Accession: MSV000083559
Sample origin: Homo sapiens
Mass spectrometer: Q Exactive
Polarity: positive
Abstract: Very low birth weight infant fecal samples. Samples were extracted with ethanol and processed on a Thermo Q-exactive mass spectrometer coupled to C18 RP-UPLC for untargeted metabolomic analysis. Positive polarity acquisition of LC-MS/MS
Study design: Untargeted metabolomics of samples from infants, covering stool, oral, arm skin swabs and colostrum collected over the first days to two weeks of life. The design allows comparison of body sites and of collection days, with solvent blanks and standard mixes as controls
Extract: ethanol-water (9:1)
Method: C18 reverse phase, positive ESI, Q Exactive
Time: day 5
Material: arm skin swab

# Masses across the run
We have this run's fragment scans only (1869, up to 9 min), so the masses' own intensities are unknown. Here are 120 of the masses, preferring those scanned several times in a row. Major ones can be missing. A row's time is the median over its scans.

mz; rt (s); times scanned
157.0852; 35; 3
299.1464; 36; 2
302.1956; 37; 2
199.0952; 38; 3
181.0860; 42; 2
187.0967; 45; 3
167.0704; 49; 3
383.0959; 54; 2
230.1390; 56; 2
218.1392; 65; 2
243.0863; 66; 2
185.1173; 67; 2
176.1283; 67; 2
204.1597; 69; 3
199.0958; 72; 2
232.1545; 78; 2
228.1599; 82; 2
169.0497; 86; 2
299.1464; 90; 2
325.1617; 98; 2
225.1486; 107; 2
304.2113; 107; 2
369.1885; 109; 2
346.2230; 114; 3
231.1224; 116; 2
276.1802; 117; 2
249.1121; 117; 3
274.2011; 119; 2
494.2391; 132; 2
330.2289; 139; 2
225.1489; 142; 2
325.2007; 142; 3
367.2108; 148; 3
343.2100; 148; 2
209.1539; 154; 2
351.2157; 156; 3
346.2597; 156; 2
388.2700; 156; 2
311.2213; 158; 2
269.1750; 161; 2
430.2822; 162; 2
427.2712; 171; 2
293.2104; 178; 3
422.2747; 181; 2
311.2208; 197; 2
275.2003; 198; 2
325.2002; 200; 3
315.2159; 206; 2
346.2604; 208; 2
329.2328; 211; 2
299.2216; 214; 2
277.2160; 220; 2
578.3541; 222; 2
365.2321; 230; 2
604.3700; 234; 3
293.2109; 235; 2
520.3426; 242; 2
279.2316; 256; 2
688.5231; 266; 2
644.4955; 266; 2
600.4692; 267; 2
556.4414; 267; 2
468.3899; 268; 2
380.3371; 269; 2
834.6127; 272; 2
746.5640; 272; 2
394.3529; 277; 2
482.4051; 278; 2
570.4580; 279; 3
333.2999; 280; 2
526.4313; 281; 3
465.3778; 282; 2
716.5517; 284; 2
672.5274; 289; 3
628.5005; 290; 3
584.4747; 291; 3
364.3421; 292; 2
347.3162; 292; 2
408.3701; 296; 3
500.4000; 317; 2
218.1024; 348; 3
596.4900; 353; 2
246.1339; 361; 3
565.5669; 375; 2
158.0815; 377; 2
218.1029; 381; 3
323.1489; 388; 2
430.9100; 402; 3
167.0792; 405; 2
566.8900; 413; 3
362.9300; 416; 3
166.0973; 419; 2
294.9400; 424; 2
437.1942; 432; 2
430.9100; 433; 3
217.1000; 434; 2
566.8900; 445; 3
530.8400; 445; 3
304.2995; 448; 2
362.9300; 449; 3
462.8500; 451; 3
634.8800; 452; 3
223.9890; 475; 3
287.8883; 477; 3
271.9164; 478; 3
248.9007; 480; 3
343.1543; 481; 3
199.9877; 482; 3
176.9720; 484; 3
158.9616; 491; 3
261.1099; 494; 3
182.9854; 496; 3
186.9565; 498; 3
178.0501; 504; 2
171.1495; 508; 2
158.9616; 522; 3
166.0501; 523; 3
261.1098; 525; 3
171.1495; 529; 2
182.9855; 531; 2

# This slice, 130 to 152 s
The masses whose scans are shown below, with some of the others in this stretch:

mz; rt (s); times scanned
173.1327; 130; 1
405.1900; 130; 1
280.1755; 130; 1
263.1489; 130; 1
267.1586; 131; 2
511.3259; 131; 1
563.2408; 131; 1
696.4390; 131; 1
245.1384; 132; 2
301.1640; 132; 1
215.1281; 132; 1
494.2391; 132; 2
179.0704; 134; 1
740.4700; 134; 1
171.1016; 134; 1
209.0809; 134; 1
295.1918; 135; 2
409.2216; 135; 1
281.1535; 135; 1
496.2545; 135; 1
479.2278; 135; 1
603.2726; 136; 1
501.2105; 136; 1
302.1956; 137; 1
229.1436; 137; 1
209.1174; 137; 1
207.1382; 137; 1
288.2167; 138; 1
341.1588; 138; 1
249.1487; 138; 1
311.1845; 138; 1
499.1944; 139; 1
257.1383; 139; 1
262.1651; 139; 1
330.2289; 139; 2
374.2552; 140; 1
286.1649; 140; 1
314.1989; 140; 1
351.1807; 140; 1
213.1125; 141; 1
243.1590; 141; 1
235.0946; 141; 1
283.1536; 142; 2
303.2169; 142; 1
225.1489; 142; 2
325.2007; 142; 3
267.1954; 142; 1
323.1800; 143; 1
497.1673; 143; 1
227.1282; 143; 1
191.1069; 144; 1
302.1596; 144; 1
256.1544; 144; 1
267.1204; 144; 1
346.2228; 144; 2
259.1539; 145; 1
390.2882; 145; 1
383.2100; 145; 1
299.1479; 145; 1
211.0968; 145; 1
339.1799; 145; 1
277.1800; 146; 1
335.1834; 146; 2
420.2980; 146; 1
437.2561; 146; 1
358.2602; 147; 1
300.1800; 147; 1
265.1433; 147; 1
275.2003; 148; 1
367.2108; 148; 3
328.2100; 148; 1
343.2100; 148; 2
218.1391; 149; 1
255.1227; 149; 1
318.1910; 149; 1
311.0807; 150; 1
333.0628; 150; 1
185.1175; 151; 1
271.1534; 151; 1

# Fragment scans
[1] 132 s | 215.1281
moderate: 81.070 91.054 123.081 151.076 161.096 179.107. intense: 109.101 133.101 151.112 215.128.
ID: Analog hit: FA 12:2;O2 | [M+H]+ | delta -14.0157 | -CH2. Likely C11H18O4, observed as [M+H]+. Treat the relationship as a lead only.
Peak formulas, by exact mass:
- 215.128 = precursor
- 179.107 = C11H15O2+ (2 H2O lost)
- 161.096 = C11H13O+ (3 H2O lost)
- 151.112 = C10H15O+ (CH2O2 + H2O lost)
- 133.101 = C10H13+
- 109.101 = C8H13+ (C3H6O4 lost)
- 91.054 = C7H7+
- 81.070 = C6H9+ (C5H10O4 lost)

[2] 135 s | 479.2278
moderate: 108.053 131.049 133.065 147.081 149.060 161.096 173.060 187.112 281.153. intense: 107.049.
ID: Tentatively OCC1OC(OC(CCc2ccc(O)cc2)CC(O)CCc2ccc(O)cc2)C(O)C(O)C1O or a related isomer (C25H34O9, [M+H]+).
Ranked candidates for C25H34O9 [M+H]+:
- OCC1OC(OC(CCc2ccc(O)cc2)CC(O)CCc2ccc(O)cc2)C(O)C(O)C1O: 24%
- none of these: 76%
Peak formulas, by exact mass:
- 281.153 = C19H21O2+ (C6H14O7 lost)
- 187.112 = C13H15O+
- 173.060 = C11H9O2+
- 161.096 = C11H13O+
- 149.060 = C9H9O2+
- 147.081 = C10H11O+
- 133.065 = C9H9O+
- 131.049 = C9H7O+
- 107.049 = C7H7O+

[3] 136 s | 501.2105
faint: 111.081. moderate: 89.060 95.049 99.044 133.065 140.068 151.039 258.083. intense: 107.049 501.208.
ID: Comes out with scan 2, and together they fit one molecule, C25H34O9, as [M+H]+ there and [M+Na]+ here. That would make the ion C25H34NaO9+.
Peak formulas, by exact mass:
- 501.208 = precursor
- 151.039 = C8H7O3+
- 133.065 = C9H9O+
- 111.081 = C7H11O+
- 107.049 = C7H7O+
- 99.044 = C5H7O2+
- 95.049 = C6H7O+
- 89.060 = C4H9O2+

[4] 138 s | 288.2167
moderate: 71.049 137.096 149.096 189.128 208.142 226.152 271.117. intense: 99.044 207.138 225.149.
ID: Likely formula C15H26O4 ([M+NH4]+, ion C15H30NO4+).
Peak formulas, by exact mass:
- 225.149 = C13H21O3+
- 207.138 = C13H19O2+
- 189.128 = C13H17O+
- 149.096 = C10H13O+
- 137.096 = C9H13O+
- 99.044 = C5H7O2+ (C10H23NO2 lost)
- 71.049 = C4H7O+

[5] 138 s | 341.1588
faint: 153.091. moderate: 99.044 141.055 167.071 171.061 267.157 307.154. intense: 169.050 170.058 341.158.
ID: Tentative formulas, best first: C17H25O7+, score 0.46; C11H26N4O6P+, score 0.10. Small ions: 99.044 C5H7O2+.

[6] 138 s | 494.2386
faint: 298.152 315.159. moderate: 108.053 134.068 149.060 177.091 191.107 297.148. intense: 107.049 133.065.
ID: Putatively 1,7-bis(4-hydroxyphenyl)-5-[(2R,3R,4S,5S,6R)-3,4,5-trihydroxy-6-(hydroxymethyl)oxan-2-yl]oxyheptan-3-one (C25H32O9, [M+NH4]+): O=C(CCc1ccc(O)cc1)CC(CCc1ccc(O)cc1)OC1OC(CO)C(O)C(O)C1O Isomers are not excluded. Class: Phenylpropanoids and polyketides / Diarylheptanoids.
Peak formulas, by exact mass:
- 315.159 = C19H23O4+ (C6H13NO5 lost)
- 297.148 = C19H21O3+ (C6H15NO6 lost)
- 191.107 = C12H15O2+
- 177.091 = C11H13O2+
- 149.060 = C9H9O2+
- 133.065 = C9H9O+
- 107.049 = C7H7O+

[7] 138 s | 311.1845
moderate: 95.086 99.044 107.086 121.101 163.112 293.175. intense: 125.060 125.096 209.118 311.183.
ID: Best ion formula, uncertain: C17H27O5+. This scan alone may not settle the call.
Peak formulas, by exact mass:
- 311.183 = precursor
- 293.175 = C17H25O4+ (H2O lost)
- 209.118 = C12H17O3+ (C5H10O2 lost)
- 163.112 = C11H15O+ (C6H12O4 lost)
- 125.060 = C7H9O2+ (C10H18O3 lost)
- 107.086 = C8H11+
- 99.044 = C5H7O2+
- 95.086 = C7H11+

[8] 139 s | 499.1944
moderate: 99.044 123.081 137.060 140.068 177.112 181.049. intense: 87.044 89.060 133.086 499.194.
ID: Tentative formulas, best first: C27H31O9+, score 0.25; C25H32NaO9+, score 0.16. Small ions: 133.086 C6H13O3+, 99.044 C5H7O2+, 89.060 C4H9O2+, 87.044 C4H7O2+.

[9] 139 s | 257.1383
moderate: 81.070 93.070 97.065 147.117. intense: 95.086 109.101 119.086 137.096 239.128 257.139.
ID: Composition C13H21O5+; not identified further.
Peak formulas, by exact mass:
- 257.139 = precursor
- 239.128 = C13H19O4+ (H2O lost)
- 147.117 = C11H15+ (C2H6O5 lost)
- 137.096 = C9H13O+ (C4H8O4 lost)
- 119.086 = C9H11+ (C4H10O5 lost)
- 109.101 = C8H13+ (C5H8O5 lost)
- 97.065 = C6H9O+ (C7H12O4 lost)
- 95.086 = C7H11+ (C6H10O5 lost)
- 93.070 = C7H9+ (C6H12O5 lost)
- 81.070 = C6H9+ (C7H12O5 lost)

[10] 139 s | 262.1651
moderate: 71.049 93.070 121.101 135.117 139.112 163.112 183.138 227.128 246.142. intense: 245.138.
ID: Composition C12H24NO5+; not identified further.
Peak formulas, by exact mass:
- 245.138 = C12H21O5+ (NH3 lost)
- 227.128 = C12H19O4+ (H2O + NH3 lost)
- 183.138 = C11H19O2+ (CH5NO3 lost)
- 163.112 = C11H15O+
- 139.112 = C9H15O+ (C3H9NO4 lost)
- 135.117 = C10H15+
- 93.070 = C7H9+
- 71.049 = C4H7O+ (C8H17NO4 lost)

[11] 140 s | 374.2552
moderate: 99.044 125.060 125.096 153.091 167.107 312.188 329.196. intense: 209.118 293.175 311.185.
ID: Likely formula C19H32O6 ([M+NH4]+, ion C19H36NO6+).
Peak formulas, by exact mass:
- 329.196 = C17H29O6+ (C2H7N lost)
- 311.185 = C17H27O5+
- 293.175 = C17H25O4+
- 167.107 = C10H15O2+
- 153.091 = C9H13O2+
- 125.060 = C7H9O2+
- 99.044 = C5H7O2+

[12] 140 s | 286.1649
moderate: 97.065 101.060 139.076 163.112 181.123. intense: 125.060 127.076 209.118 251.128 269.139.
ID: Likely formula C14H20O5 ([M+NH4]+, ion C14H24NO5+).
Ranked candidates for C14H20O5 [M+NH4]+:
- CC1(C2CCC(C3(C)CCC(=O)O3)O2)CCC(=O)O1: 47%
- none of these: 53%
Peak formulas, by exact mass:
- 269.139 = C14H21O5+ (NH3 lost)
- 251.128 = C14H19O4+ (H2O + NH3 lost)
- 209.118 = C12H17O3+ (C2H7NO2 lost)
- 181.123 = C11H17O2+ (C3H7NO3 lost)
- 163.112 = C11H15O+ (C3H9NO4 lost)
- 139.076 = C8H11O2+ (C6H13NO3 lost)
- 127.076 = C7H11O2+ (C7H13NO3 lost)
- 125.060 = C7H9O2+ (C7H15NO3 lost)
- 101.060 = C5H9O2+ (C9H15NO3 lost)
- 97.065 = C6H9O+ (C8H15NO4 lost)

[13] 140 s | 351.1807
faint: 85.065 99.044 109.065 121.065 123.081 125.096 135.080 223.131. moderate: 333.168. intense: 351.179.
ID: Likely formula C17H28O6 ([M+Na]+, ion C17H28NaO6+).
Peak formulas, by exact mass:
- 351.179 = precursor
- 333.168 = C17H26NaO5+ (H2O lost)
- 223.131 = C11H20NaO3+ (C6H8O3 lost)
- 135.080 = C9H11O+
- 121.065 = C8H9O+
- 109.065 = C7H9O+
- 99.044 = C5H7O2+
- 85.065 = C5H9O+

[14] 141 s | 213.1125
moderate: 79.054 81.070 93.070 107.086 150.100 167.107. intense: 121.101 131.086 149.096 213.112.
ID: Likely formula C11H16O4 ([M+H]+, ion C11H17O4+).
Peak formulas, by exact mass:
- 213.112 = precursor
- 167.107 = C10H15O2+ (CH2O2 lost)
- 149.096 = C10H13O+ (CH2O2 + H2O lost)
- 131.086 = C10H11+
- 107.086 = C8H11+ (C3H6O4 lost)
- 93.070 = C7H9+ (C4H8O4 lost)
- 81.070 = C6H9+ (C5H8O4 lost)
- 79.054 = C6H7+ (C5H10O4 lost)

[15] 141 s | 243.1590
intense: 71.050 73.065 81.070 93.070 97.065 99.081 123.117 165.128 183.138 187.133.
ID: Likely formula C13H22O4 ([M+H]+, ion C13H23O4+).
Peak formulas, by exact mass:
- 187.133 = C10H19O3+ (C3H4O lost)
- 183.138 = C11H19O2+ (C2H4O2 lost)
- 165.128 = C11H17O+ (C2H6O3 lost)
- 123.117 = C9H15+ (C4H8O4 lost)
- 99.081 = C6H11O+ (C7H12O3 lost)
- 97.065 = C6H9O+ (C7H14O3 lost)
- 93.070 = C7H9+ (C6H14O4 lost)
- 81.070 = C6H9+ (C7H14O4 lost)
- 73.065 = C4H9O+ (C9H14O3 lost)
- 71.050 = C4H7O+ (C9H16O3 lost)

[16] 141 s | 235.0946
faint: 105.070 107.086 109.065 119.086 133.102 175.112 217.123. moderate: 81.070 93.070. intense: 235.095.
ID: Likely formula C11H16O4 ([M+Na]+, ion C11H16NaO4+).
Peak formulas, by exact mass:
- 235.095 = precursor
- 133.102 = C10H13+ (CH3NaO4 lost)
- 119.086 = C9H11+ (C2H5NaO4 lost)
- 109.065 = C7H9O+ (C4H7NaO3 lost)
- 107.086 = C8H11+ (C3H5NaO4 lost)
- 105.070 = C8H9+ (C3H7NaO4 lost)
- 93.070 = C7H9+ (C4H7NaO4 lost)
- 81.070 = C6H9+ (C5H7NaO4 lost)

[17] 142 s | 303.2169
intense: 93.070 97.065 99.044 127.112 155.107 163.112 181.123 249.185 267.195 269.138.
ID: Likely formula C16H30O5 ([M+H]+, ion C16H31O5+).
Peak formulas, by exact mass:
- 267.195 = C16H27O3+ (2 H2O lost)
- 249.185 = C16H25O2+ (3 H2O lost)
- 163.112 = C11H15O+
- 155.107 = C9H15O2+ (C7H16O3 lost)
- 127.112 = C8H15O+ (C8H16O4 lost)
- 99.044 = C5H7O2+
- 97.065 = C6H9O+
- 93.070 = C7H9+

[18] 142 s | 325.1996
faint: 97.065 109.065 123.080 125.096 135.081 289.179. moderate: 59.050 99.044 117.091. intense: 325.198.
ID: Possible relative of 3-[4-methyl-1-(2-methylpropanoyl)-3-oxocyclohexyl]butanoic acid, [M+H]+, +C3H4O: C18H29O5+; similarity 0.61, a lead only. Tentative formulas, best first: C18H29O5+, score 0.80. Under C18H29O5+: assigned ions: 289.179 C18H25O3+, 135.081 C9H11O+, 117.091 C6H13O2+, 109.065 C7H9O+, 99.044 C5H7O2+, 97.065 C6H9O+, 59.050 C3H7O+. Precursor loses 2 H2O to 289.179.

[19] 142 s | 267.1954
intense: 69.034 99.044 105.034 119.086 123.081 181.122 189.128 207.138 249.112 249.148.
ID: Elutes with scan 17, and the two masses fit one molecule, C16H30O5, as [M+H]+ there and [M+H-2H2O]+ here. So this ion is probably C16H27O3+.
Peak formulas, by exact mass:
- 207.138 = C13H19O2+ (C3H8O lost)
- 189.128 = C13H17O+
- 181.122 = C11H17O2+ (C5H10O lost)
- 119.086 = C9H11+ (C7H16O3 lost)
- 105.034 = C7H5O+
- 99.044 = C5H7O2+ (C11H20O lost)
- 69.034 = C4H5O+ (C12H22O2 lost)

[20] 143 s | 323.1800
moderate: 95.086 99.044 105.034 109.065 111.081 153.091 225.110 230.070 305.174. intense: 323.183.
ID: Small ions: 111.081 C7H11O+, 99.044 C5H7O2+, 95.086 C7H11+.

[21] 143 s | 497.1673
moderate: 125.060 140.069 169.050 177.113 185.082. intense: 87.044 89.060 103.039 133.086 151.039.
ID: Likely formula C23H28O12 ([M+H]+, ion C23H29O12+). This scan alone may not settle the call.
Peak formulas, by exact mass:
- 185.082 = C9H13O4+
- 177.113 = C8H17O4+
- 169.050 = C8H9O4+
- 151.039 = C8H7O3+
- 133.086 = C6H13O3+
- 125.060 = C7H9O2+
- 103.039 = C4H7O3+
- 89.060 = C4H9O2+
- 87.044 = C4H7O2+

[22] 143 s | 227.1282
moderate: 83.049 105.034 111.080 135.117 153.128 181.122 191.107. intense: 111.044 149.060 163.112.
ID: Composition C12H19O4+; not identified further.
Peak formulas, by exact mass:
- 191.107 = C12H15O2+ (2 H2O lost)
- 181.122 = C11H17O2+ (CH2O2 lost)
- 163.112 = C11H15O+ (CH2O2 + H2O lost)
- 153.128 = C10H17O+ (C2H2O3 lost)
- 149.060 = C9H9O2+
- 135.117 = C10H15+ (C2H4O4 lost)
- 111.080 = C7H11O+ (C5H8O3 lost)
- 111.044 = C6H7O2+ (C6H12O2 lost)
- 105.034 = C7H5O+
- 83.049 = C5H7O+ (C7H12O3 lost)

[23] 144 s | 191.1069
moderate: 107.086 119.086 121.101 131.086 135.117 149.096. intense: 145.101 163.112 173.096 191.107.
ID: Composition C12H15O2+; not identified further.
Peak formulas, by exact mass:
- 191.107 = precursor
- 173.096 = C12H13O+ (H2O lost)
- 163.112 = C11H15O+ (CO lost)
- 149.096 = C10H13O+ (C2H2O lost)
- 145.101 = C11H13+ (CH2O2 lost)
- 135.117 = C10H15+ (C2O2 lost)
- 131.086 = C10H11+ (C2H4O2 lost)
- 119.086 = C9H11+ (C3H4O2 lost)
- 107.086 = C8H11+ (C4H4O2 lost)

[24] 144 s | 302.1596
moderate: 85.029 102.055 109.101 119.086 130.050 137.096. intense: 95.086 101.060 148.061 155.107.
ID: Composition C14H24NO6+; not identified further. Class: Carboxylic acids and derivatives.
Peak formulas, by exact mass:
- 155.107 = C9H15O2+ (C5H9NO4 lost)
- 148.061 = C5H10NO4+ (C9H14O2 lost)
- 137.096 = C9H13O+ (C5H11NO5 lost)
- 130.050 = C5H8NO3+ (C9H16O3 lost)
- 119.086 = C9H11+ (C5H13NO6 lost)
- 109.101 = C8H13+ (C6H11NO6 lost)
- 102.055 = C4H8NO2+
- 101.060 = C5H9O2+
- 95.086 = C7H11+
- 85.029 = C4H5O2+

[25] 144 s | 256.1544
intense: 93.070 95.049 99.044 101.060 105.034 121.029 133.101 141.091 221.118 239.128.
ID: Likely formula C13H18O4 ([M+NH4]+, ion C13H22NO4+).
Peak formulas, by exact mass:
- 239.128 = C13H19O4+ (NH3 lost)
- 221.118 = C13H17O3+ (H2O + NH3 lost)
- 141.091 = C8H13O2+ (C5H9NO2 lost)
- 133.101 = C10H13+ (C3H9NO4 lost)
- 121.029 = C7H5O2+
- 105.034 = C7H5O+
- 101.060 = C5H9O2+ (C8H13NO2 lost)
- 99.044 = C5H7O2+ (C8H15NO2 lost)
- 95.049 = C6H7O+ (C7H15NO3 lost)
- 93.070 = C7H9+ (C6H13NO4 lost)

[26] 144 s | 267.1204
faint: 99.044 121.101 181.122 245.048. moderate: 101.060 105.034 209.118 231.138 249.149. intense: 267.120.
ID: Best ion formula, uncertain: C12H20NaO5+.
Peak formulas, by exact mass:
- 267.120 = precursor
- 209.118 = C12H17O3+
- 181.122 = C11H17O2+ (CH3NaO3 lost)
- 105.034 = C7H5O+
- 101.060 = C5H9O2+ (C7H11NaO3 lost)
- 99.044 = C5H7O2+ (C7H13NaO3 lost)

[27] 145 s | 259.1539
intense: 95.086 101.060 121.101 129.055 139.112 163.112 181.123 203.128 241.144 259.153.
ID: Likely formula C13H22O5 ([M+H]+, ion C13H23O5+).
Ranked candidates for C13H22O5 [M+H]+:
- 10-(oxiran-2-ylmethoxy)-10-oxodecanoic acid, O=C(O)CCCCCCCCC(=O)OCC1CO1: 9%
- O=C1CCCCCCCCC(=O)OCC(O)CO1 (in silico): 3%
- none of these: 88%
Peak formulas, by exact mass:
- 259.153 = precursor
- 241.144 = C13H21O4+ (H2O lost)
- 203.128 = C10H19O4+ (C3H4O lost)
- 181.123 = C11H17O2+ (C2H6O3 lost)
- 163.112 = C11H15O+
- 139.112 = C9H15O+ (C4H8O4 lost)
- 129.055 = C6H9O3+ (C7H14O2 lost)
- 101.060 = C5H9O2+ (C8H14O3 lost)
- 95.086 = C7H11+ (C6H12O5 lost)

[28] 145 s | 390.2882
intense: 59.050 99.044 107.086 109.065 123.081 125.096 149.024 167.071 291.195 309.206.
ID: Small ions: 109.065 C7H9O+, 107.086 C8H11+, 59.050 C3H7O+.

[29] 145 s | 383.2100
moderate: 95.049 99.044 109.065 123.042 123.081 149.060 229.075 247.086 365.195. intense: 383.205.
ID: Small ions: 99.044 C5H7O2+, 95.049 C6H7O+.

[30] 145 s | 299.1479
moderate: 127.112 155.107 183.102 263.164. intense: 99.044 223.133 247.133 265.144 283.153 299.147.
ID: Best ion formula, uncertain: C15H23O6+. This scan alone may not settle the call.
Peak formulas, by exact mass:
- 299.147 = precursor
- 223.133 = C13H19O3+ (C2H4O3 lost)
- 183.102 = C10H15O3+ (C5H8O3 lost)
- 155.107 = C9H15O2+ (C6H8O4 lost)
- 127.112 = C8H15O+ (C7H8O5 lost)
- 99.044 = C5H7O2+

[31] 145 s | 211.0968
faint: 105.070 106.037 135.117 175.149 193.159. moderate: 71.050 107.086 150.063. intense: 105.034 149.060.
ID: Tentatively 2-(2-Hydroxyethoxy)ethyl benzoate, O=C(OCCOCCO)c1ccccc1 or a related isomer (C11H14O4, [M+H]+). Class: Benzene and substituted derivatives.
Ranked candidates for C11H14O4 [M+H]+:
- 2-(2-Hydroxyethoxy)ethyl benzoate, O=C(OCCOCCO)c1ccccc1: 43%
- none of these: 57%
Peak formulas, by exact mass:
- 149.060 = C9H9O2+ (C2H6O2 lost)
- 107.086 = C8H11+ (C3H4O4 lost)
- 105.070 = C8H9+ (C3H6O4 lost)
- 105.034 = C7H5O+ (C4H10O3 lost)
- 71.050 = C4H7O+ (C7H8O3 lost)

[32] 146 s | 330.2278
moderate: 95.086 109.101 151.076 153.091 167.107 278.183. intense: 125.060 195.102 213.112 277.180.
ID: Likely formula C17H28O5 ([M+NH4]+, ion C17H32NO5+).
Peak formulas, by exact mass:
- 277.180 = C17H25O3+ (2 H2O + NH3 lost)
- 213.112 = C11H17O4+ (C6H15NO lost)
- 167.107 = C10H15O2+ (C7H17NO3 lost)
- 153.091 = C9H13O2+ (C8H19NO3 lost)
- 151.076 = C9H11O2+
- 125.060 = C7H9O2+
- 109.101 = C8H13+
- 95.086 = C7H11+

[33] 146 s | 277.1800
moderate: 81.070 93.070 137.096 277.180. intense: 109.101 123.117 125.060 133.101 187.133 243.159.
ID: Composition C17H25O3+; not identified further.
Peak formulas, by exact mass:
- 277.180 = precursor
- 187.133 = C10H19O3+ (C7H6 lost)
- 137.096 = C9H13O+ (C8H12O2 lost)
- 133.101 = C10H13+ (C7H12O3 lost)
- 125.060 = C7H9O2+ (C10H16O lost)
- 123.117 = C9H15+ (C8H10O3 lost)
- 109.101 = C8H13+ (C9H12O3 lost)
- 93.070 = C7H9+ (C10H16O3 lost)
- 81.070 = C6H9+ (C11H16O3 lost)

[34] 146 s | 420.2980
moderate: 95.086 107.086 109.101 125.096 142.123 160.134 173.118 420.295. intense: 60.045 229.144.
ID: Tentative formulas, best first: C21H42NO7+, score 0.32. Small ions: 173.118 C9H17O3+, 160.134 C8H18NO2+, 109.101 C8H13+, 107.086 C8H11+, 95.086 C7H11+, 60.045 C2H6NO+.

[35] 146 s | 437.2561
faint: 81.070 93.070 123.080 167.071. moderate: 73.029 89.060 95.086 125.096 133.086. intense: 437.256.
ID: Small ions: 133.086 C6H13O3+, 95.086 C7H11+, 93.070 C7H9+, 89.060 C4H9O2+, 81.070 C6H9+, 73.029 C3H5O2+.

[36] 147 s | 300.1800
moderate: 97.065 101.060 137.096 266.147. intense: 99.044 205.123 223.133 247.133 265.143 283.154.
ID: Likely formula C15H22O5 ([M+NH4]+, ion C15H26NO5+).
Peak formulas, by exact mass:
- 283.154 = C15H23O5+ (NH3 lost)
- 265.143 = C15H21O4+ (H2O + NH3 lost)
- 247.133 = C15H19O3+ (2 H2O + NH3 lost)
- 223.133 = C13H19O3+ (C2H7NO2 lost)
- 205.123 = C13H17O2+
- 137.096 = C9H13O+ (C6H13NO4 lost)
- 101.060 = C5H9O2+ (C10H17NO3 lost)
- 99.044 = C5H7O2+
- 97.065 = C6H9O+

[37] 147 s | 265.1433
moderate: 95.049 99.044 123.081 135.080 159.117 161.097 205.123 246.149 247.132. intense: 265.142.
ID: Elutes with scan 36, and together they fit one molecule, C15H22O5, as [M+NH4]+ there and [M+H-H2O]+ here. Going by this scan only: Precursor loses H2O to 247.132, C2H4O2 to 205.123. Small ions: 159.117 C12H15+, 99.044 C5H7O2+, 95.049 C6H7O+.

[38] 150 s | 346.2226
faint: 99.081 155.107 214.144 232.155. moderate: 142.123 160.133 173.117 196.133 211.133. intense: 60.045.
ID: Best ion formula, uncertain: C17H32NO6+. This scan alone may not settle the call.
Peak formulas, by exact mass:
- 211.133 = C12H19O3+ (C5H13NO3 lost)
- 196.133 = C11H18NO2+ (C6H14O4 lost)
- 173.117 = C9H17O3+ (C8H15NO3 lost)
- 160.133 = C8H18NO2+ (C9H14O4 lost)
- 155.107 = C9H15O2+ (C8H17NO4 lost)
- 99.081 = C6H11O+

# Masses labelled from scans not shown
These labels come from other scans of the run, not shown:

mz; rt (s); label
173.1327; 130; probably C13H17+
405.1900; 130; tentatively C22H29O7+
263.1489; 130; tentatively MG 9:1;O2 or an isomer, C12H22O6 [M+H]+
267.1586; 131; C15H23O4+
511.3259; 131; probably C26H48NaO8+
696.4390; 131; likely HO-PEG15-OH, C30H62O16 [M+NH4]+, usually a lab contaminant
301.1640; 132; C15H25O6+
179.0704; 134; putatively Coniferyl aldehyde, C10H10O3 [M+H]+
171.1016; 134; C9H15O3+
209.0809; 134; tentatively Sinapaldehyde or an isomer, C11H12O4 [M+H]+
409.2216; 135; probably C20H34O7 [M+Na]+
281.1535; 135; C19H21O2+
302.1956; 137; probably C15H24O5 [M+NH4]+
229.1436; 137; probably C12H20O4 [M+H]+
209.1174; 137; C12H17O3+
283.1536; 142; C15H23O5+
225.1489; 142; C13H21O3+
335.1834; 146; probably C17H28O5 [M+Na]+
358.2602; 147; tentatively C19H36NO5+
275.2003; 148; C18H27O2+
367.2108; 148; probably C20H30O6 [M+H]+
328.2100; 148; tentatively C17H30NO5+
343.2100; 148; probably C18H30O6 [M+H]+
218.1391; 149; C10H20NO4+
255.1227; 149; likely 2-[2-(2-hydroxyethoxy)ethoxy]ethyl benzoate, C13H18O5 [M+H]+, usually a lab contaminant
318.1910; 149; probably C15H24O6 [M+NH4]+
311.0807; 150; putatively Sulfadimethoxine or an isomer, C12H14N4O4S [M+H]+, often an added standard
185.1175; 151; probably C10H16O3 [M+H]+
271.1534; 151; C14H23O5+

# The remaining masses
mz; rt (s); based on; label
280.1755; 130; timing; probably [M+NH4]+ of the molecule that gives 263.1489 (tentatively MG 9:1;O2 or an isomer)
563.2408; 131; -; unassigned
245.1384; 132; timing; probably [M+H-H2O]+ of the molecule that gives 263.1489 (tentatively MG 9:1;O2 or an isomer)
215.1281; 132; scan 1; probably C11H18O4 [M+H]+
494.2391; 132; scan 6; putatively 1,7-bis(4-hydroxyphenyl)-5-[(2R,3R,4S,5S,6R)-3,4,5-trihydroxy-6-(hydroxymethyl)oxan-2-yl]oxyheptan-3-one or an isomer, C25H32O9 [M+NH4]+
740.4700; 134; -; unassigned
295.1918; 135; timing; probably [M+H-H2O]+ of the molecule that gives 330.2289 (C17H28O5)
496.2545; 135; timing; probably [M+NH4]+ of the molecule that gives 479.2278 (C25H34O9)
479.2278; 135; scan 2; tentatively OCC1OC(OC(CCc2ccc(O)cc2)CC(O)CCc2ccc(O)cc2)C(O)C(O)C1O or an isomer, C25H34O9 [M+H]+
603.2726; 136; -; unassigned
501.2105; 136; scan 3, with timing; probably [M+Na]+ of the molecule that gives 479.2278 (C25H34O9)
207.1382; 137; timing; probably [M+H-2H2O]+ of the molecule that gives 243.1590 (C13H22O4)
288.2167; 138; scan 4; probably C15H26O4 [M+NH4]+
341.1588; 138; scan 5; unassigned
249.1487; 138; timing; probably [M+H-2H2O]+ of the molecule that gives 302.1956 (C15H24O5)
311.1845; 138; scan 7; tentatively C17H27O5+
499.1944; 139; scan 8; unassigned
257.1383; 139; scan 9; C13H21O5+
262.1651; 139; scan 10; C12H24NO5+
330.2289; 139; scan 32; probably C17H28O5 [M+NH4]+
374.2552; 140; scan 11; probably C19H32O6 [M+NH4]+
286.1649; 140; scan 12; probably C14H20O5 [M+NH4]+
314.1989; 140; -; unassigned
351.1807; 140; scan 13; probably C17H28O6 [M+Na]+
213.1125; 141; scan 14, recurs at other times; probably C11H16O4 [M+H]+ (perhaps background, or a peak's tail)
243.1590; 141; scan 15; probably C13H22O4 [M+H]+
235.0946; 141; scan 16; probably C11H16O4 [M+Na]+
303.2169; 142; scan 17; probably C16H30O5 [M+H]+
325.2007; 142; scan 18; unassigned
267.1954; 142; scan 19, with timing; probably [M+H-2H2O]+ of the molecule that gives 303.2169 (C16H30O5)
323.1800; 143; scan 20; unassigned
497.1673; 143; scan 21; probably C23H28O12 [M+H]+
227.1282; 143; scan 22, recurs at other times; C12H19O4+ (perhaps background, or a peak's tail)
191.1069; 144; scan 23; C12H15O2+
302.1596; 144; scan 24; C14H24NO6+
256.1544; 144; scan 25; probably C13H18O4 [M+NH4]+
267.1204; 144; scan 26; tentatively C12H20NaO5+
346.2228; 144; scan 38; tentatively C17H32NO6+
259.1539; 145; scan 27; probably C13H22O5 [M+H]+
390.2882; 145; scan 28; unassigned
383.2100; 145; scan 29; unassigned
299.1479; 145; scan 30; tentatively C15H23O6+
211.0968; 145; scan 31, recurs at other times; tentatively 2-(2-Hydroxyethoxy)ethyl benzoate or an isomer, C11H14O4 [M+H]+, usually a lab contaminant (perhaps background, or a peak's tail)
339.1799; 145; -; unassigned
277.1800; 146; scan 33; C17H25O3+
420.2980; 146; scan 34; unassigned
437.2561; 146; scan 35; unassigned
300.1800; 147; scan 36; probably C15H22O5 [M+NH4]+
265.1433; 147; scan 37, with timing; probably [M+H-2H2O]+ of the molecule that gives 318.1910 (C15H24O6)
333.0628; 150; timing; probably [M+Na]+ of the molecule that gives 311.0807 (putatively Sulfadimethoxine or an isomer), often an added standard

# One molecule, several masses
- At 130 s, 3 masses probably come from one molecule, tentatively MG 9:1;O2 or an isomer (C12H22O6): 263.1489 [M+H]+, 280.1755 [M+NH4]+ and 245.1384 [M+H-H2O]+.
- At 135 s, 3 masses probably come from one molecule, tentatively OCC1OC(OC(CCc2ccc(O)cc2)CC(O)CCc2ccc(O)cc2)C(O)C(O)C1O or an isomer (C25H34O9): 479.2278 [M+H]+, 501.2105 [M+Na]+ and 496.2545 [M+NH4]+.
- At 137 s, 2 masses probably come from one molecule, C15H24O5: 302.1956 [M+NH4]+ and 249.1487 [M+H-2H2O]+.
- At 139 s, 2 masses probably come from one molecule, C17H28O5: 330.2289 [M+NH4]+ and 295.1918 [M+H-H2O]+.
- At 141 s, 2 masses probably come from one molecule, C13H22O4: 243.1590 [M+H]+ and 207.1382 [M+H-2H2O]+.
- At 142 s, 2 masses probably come from one molecule, C16H30O5: 303.2169 [M+H]+ and 267.1954 [M+H-2H2O]+.
- At 149 s, 2 masses probably come from one molecule, C15H24O6: 318.1910 [M+NH4]+ and 265.1433 [M+H-2H2O]+.
- At 150 s, 2 masses probably come from one molecule, putatively Sulfadimethoxine or an isomer (C12H14N4O4S), often an added standard: 311.0807 [M+H]+ and 333.0628 [M+Na]+.